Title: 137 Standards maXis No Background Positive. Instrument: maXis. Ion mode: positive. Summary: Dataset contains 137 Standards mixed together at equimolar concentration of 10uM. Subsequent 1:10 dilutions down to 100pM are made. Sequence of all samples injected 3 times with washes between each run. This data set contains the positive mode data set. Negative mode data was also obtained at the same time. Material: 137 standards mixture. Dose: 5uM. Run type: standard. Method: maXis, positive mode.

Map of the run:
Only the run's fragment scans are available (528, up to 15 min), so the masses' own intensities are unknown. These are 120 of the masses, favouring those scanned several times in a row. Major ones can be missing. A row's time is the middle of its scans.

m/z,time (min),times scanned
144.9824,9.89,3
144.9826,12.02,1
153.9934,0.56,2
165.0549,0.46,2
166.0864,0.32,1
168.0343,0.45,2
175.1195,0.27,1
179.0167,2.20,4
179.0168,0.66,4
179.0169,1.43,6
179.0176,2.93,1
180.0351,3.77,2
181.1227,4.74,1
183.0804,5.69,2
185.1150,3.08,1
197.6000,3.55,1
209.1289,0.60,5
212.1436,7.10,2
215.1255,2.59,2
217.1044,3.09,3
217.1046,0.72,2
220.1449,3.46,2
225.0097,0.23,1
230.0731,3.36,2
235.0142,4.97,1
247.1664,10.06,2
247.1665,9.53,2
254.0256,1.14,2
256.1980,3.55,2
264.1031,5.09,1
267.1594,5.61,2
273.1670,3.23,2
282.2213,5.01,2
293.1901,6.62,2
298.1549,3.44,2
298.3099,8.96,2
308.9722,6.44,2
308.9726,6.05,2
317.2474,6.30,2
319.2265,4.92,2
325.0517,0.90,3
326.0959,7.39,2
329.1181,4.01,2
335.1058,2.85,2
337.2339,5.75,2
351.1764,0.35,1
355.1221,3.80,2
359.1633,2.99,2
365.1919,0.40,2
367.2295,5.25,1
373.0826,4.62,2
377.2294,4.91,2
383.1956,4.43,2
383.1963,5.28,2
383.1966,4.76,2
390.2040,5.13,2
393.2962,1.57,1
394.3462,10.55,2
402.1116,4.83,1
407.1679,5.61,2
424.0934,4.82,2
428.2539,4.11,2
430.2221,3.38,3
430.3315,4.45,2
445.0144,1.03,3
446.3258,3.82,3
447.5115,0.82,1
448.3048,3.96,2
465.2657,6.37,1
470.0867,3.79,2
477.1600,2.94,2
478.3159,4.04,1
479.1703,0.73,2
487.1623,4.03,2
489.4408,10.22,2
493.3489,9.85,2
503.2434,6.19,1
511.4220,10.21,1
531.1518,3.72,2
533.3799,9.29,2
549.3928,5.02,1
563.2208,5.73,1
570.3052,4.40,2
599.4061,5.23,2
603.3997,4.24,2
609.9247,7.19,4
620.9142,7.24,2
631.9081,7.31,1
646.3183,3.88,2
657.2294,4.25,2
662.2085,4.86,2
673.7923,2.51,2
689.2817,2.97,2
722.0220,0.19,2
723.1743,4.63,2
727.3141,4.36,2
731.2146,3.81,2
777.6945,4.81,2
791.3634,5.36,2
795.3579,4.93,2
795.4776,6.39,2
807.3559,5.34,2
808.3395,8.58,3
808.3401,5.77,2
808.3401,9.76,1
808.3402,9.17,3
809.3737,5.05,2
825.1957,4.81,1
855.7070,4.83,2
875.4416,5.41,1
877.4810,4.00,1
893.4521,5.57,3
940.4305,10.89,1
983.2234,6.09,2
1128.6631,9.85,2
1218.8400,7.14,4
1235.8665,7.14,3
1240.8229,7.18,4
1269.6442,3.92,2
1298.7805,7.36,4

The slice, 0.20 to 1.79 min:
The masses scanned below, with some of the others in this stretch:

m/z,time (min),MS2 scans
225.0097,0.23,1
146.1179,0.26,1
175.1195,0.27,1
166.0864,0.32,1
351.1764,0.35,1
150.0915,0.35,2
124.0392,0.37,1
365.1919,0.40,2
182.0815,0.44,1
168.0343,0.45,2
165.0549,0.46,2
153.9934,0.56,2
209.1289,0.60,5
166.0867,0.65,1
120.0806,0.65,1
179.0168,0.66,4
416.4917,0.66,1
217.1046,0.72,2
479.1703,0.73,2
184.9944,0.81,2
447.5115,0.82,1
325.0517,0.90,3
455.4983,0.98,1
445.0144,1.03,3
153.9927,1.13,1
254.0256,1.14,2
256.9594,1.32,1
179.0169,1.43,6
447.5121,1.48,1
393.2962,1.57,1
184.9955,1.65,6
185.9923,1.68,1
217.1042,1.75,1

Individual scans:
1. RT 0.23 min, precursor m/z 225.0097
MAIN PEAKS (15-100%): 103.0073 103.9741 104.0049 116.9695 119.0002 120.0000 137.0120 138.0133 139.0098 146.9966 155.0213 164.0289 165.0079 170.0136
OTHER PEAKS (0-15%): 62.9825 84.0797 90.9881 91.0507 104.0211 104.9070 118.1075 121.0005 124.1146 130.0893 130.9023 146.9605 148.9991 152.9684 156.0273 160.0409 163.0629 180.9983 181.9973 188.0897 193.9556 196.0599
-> Ion formula probably C7H10KN2O2S+. The call may need more than this one scan.

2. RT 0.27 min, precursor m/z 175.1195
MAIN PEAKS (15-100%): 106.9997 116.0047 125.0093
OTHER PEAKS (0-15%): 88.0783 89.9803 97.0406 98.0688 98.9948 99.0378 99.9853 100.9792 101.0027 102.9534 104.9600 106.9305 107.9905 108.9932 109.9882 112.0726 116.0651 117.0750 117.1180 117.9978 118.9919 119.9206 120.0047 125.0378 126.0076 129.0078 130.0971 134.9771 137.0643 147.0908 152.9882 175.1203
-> Fragments with one fitting formula: 130.0971 C5H12N3O+. Formula: undetermined. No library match.

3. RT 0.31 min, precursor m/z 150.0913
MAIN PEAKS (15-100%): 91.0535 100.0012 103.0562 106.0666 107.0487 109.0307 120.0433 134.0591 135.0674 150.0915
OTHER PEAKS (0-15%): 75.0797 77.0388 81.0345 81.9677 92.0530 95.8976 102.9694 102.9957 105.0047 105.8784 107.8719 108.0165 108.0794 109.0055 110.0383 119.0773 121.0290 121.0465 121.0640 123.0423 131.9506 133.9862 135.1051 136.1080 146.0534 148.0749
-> C9H12NO+; most likely C9H11NO as [M+H]+. No structure assigned. Estimated probability 0.71.
Annotated peaks:
77.0388 C6H5+
91.0535 C7H7+
107.0487 C7H7O+
120.0433 C7H6NO+
121.0640 C8H9O+
134.0591 C8H8NO+
135.0674 C8H9NO+•
150.0915 C9H12NO+ (precursor)

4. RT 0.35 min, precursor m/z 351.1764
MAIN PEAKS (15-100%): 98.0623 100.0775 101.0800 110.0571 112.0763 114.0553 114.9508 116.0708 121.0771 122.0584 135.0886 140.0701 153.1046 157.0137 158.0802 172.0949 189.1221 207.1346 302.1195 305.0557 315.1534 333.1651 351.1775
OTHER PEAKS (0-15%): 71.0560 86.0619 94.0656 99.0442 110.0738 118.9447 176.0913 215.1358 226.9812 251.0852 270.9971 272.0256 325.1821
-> Ion formula C14H27N2O8+; adduct and structure open. A better scan would help confirm this.

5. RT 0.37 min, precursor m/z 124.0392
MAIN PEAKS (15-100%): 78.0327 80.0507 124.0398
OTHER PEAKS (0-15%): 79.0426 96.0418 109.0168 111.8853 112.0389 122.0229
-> Ion formula probably C6H6NO2+. The call may need more than this one scan.

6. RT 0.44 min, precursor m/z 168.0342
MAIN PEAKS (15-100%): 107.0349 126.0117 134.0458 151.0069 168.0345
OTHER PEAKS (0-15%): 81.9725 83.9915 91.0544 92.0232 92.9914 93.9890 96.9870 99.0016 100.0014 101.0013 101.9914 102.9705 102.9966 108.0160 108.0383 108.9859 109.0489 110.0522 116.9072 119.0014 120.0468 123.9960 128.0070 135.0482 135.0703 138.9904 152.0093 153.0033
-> Tentative: 6-Thioguanine (C5H5N5S, [M+H]+), [nH]1cnc2nc(N)nc(S)c12, or a close isomer.
Annotated peaks:
92.0232 C4H2N3+
99.0016 C3H3N2S+
107.0349 C4H3N4+
108.9859 C4HN2S+
123.9960 C4H2N3S+
126.0117 C4H4N3S+
134.0458 C5H4N5+
151.0069 C5H3N4S+
168.0345 C5H6N5S+ (precursor)

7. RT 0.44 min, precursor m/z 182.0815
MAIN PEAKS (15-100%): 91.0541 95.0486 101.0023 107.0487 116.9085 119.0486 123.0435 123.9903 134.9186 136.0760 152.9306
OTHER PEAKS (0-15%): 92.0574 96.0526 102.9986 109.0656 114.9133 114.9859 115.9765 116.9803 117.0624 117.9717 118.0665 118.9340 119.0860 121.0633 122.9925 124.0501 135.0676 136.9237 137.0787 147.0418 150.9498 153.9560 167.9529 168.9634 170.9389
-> C9H12NO3+; most likely C9H11NO3 as [M+H]+. No structure assigned. Estimated probability 0.76.
Chance of each structure for C9H11NO3 [M+H]+:
Tyrosine, NC(Cc1ccc(O)cc1)C(=O)O: 0.26
3-Hydroxyphenylalanine, NC(Cc1cccc(O)c1)C(=O)O: 0.06
o-Tyrosine, NC(Cc1ccccc1O)C(=O)O: 0.04
other: 0.64
Annotated peaks:
91.0541 C7H7+
95.0486 C6H7O+
107.0487 C7H7O+
119.0486 C8H7O+
123.0435 C7H7O2+
136.0760 C8H10NO+

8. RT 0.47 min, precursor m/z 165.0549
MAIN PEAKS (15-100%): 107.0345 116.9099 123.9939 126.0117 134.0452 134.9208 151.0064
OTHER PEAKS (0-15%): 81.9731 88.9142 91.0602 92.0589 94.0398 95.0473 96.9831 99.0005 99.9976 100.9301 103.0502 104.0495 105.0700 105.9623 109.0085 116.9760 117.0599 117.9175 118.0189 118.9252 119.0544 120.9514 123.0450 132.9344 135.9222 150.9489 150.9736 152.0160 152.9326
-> Ion formula probably C9H9O3+. A better scan would help confirm this. Some main peaks are unassigned, so the spectrum may be mixed.

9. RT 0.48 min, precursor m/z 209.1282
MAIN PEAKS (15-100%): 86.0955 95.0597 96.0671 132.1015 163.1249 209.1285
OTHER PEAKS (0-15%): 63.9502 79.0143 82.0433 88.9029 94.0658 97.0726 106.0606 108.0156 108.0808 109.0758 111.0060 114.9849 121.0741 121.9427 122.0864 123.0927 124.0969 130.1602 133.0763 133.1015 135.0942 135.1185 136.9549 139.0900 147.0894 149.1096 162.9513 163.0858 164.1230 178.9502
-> Ion formula C11H17N2O2+; adduct and structure open. Estimated probability 1.00.
Annotated peaks:
86.0955 C5H12N+
94.0658 C6H8N+
95.0597 C5H7N2+
108.0808 C7H10N+
109.0758 C6H9N2+
132.1015 C6H14NO2+
133.0763 C8H9N2+
133.1015 C10H13+
163.0858 C9H11N2O+
209.1285 C11H17N2O2+ (precursor)

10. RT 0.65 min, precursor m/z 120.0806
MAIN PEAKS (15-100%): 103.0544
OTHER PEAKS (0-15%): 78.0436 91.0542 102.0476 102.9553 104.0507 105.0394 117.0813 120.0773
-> Ion formula C8H10N+; adduct and structure open. May be an in-source fragment. Estimated probability 0.98.
Annotated peaks:
91.0542 C7H7+
103.0544 C8H7+

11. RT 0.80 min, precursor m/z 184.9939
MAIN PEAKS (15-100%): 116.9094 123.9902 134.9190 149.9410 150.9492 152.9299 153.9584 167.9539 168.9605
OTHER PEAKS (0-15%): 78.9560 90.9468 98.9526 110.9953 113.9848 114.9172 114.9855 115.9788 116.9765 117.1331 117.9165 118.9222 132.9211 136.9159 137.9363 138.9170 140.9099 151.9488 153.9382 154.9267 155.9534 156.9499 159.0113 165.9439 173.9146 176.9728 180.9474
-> Likely inorganic or metal-containing ion. Estimated probability 0.80.

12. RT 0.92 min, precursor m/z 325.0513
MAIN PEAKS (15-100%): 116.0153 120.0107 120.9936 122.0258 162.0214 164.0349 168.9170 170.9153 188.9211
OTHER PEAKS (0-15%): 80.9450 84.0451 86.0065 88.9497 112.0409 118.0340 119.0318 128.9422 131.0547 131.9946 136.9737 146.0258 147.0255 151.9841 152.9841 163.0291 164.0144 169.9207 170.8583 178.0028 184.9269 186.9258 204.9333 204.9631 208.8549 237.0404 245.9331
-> Likely N,N'-Diacetyl-L-cystine, CC(=O)NC(CSSCC(NC(C)=O)C(=O)O)C(=O)O (C10H16N2O6S2, [M+H]+). Estimated probability 0.85.
Chance of each structure for C10H16N2O6S2 [M+H]+:
N,N'-Diacetyl-L-cystine, CC(=O)NC(CSSCC(NC(C)=O)C(=O)O)C(=O)O: 0.85
other: 0.15
Annotated peaks:
84.0451 C4H6NO+
86.0065 C3H4NS+
116.0153 C4H6NOS+
120.0107 C3H6NO2S+
122.0258 C3H8NO2S+
146.0258 C5H8NO2S+
147.0255 C9H7S+
152.9841 C3H5O5S+
162.0214 C5H8NO3S+ (*SCC(NC(C)=O)C(=O)O)

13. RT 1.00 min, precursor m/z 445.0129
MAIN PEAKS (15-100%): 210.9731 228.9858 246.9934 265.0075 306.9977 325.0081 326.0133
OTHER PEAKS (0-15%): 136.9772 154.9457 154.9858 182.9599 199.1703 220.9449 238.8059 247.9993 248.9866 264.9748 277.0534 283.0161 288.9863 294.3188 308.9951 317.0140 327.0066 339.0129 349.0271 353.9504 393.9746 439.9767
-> Formula candidates: C13H18ClN2O9S2+, score 0.09. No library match.

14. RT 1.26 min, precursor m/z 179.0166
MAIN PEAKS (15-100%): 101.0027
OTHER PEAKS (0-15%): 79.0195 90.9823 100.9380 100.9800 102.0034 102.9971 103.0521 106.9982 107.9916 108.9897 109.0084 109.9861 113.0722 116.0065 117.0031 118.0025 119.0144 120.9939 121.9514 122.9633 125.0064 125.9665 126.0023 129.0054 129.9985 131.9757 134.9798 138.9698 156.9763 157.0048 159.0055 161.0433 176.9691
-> Ion formula probably C4H12NaO2S2+. This ion alone may not settle the call. Estimated probability 0.82.
Annotated peaks:
101.0027 C2H6NaOS+

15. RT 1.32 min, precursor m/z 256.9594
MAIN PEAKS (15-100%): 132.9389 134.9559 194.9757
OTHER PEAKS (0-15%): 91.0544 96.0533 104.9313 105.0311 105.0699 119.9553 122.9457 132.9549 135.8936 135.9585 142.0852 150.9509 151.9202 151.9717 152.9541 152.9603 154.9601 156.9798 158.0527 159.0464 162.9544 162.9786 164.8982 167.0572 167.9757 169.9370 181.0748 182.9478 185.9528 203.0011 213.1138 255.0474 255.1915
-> Likely inorganic or metal-containing ion. Estimated probability 0.65.

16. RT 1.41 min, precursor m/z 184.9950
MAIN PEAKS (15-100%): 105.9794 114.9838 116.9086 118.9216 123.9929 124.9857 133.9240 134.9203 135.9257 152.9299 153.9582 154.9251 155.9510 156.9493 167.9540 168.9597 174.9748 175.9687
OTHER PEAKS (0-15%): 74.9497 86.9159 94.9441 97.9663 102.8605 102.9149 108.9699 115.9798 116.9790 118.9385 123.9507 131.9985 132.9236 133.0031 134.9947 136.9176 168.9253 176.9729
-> Likely inorganic or metal-containing ion. Estimated probability 0.65.

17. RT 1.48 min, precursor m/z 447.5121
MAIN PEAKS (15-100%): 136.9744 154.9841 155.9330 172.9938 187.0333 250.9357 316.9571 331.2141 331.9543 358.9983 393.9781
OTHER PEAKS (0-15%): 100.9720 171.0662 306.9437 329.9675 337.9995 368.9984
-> Likely inorganic or metal-containing ion. Estimated probability 0.65.

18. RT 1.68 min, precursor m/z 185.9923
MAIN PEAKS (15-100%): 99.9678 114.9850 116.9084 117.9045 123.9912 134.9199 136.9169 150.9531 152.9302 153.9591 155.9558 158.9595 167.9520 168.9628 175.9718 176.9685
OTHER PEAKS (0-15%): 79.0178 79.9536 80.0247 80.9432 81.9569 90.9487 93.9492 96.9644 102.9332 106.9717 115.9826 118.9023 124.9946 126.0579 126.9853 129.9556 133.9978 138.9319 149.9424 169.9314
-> Likely inorganic or metal-containing ion. Estimated probability 0.65.

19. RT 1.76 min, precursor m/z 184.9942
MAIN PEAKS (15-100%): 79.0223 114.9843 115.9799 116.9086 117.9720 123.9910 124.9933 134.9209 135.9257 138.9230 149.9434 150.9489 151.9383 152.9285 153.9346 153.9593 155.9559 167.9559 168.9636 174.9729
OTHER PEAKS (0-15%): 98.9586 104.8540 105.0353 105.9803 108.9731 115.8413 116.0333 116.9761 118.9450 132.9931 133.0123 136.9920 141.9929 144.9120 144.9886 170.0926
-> Likely inorganic or metal-containing ion. Estimated probability 0.65.

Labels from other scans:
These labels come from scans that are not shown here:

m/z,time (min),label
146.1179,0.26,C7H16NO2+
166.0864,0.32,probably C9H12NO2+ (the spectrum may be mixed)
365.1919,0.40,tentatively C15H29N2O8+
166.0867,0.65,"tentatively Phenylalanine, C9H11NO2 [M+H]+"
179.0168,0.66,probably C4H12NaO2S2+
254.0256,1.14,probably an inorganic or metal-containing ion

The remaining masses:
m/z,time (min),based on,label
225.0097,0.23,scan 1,tentatively C7H10KN2O2S+
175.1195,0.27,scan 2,unknown
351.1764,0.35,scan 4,probably C14H27N2O8+
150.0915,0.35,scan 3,probably C9H11NO [M+H]+
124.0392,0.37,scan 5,tentatively C6H6NO2+
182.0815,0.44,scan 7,probably C9H11NO3 [M+H]+
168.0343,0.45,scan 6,"tentatively 6-Thioguanine or an isomer, C5H5N5S [M+H]+"
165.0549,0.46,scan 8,tentatively C9H9O3+ (the spectrum may be mixed)
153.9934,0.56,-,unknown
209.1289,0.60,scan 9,C11H17N2O2+
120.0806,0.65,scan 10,probably C8H10N+
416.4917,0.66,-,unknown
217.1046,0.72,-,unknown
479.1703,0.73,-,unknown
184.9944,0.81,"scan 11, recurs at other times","probably an inorganic or metal-containing ion (perhaps background, or a peak's tail)"
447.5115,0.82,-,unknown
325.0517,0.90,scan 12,"likely N,N'-Diacetyl-L-cystine, C10H16N2O6S2 [M+H]+"
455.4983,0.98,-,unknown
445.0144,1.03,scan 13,unknown
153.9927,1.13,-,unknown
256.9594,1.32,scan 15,probably an inorganic or metal-containing ion
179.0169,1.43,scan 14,tentatively C4H12NaO2S2+
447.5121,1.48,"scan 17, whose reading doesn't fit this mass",unknown
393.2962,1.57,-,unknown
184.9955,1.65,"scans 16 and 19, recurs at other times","probably an inorganic or metal-containing ion (perhaps background, or a peak's tail)"
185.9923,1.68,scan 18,probably an inorganic or metal-containing ion
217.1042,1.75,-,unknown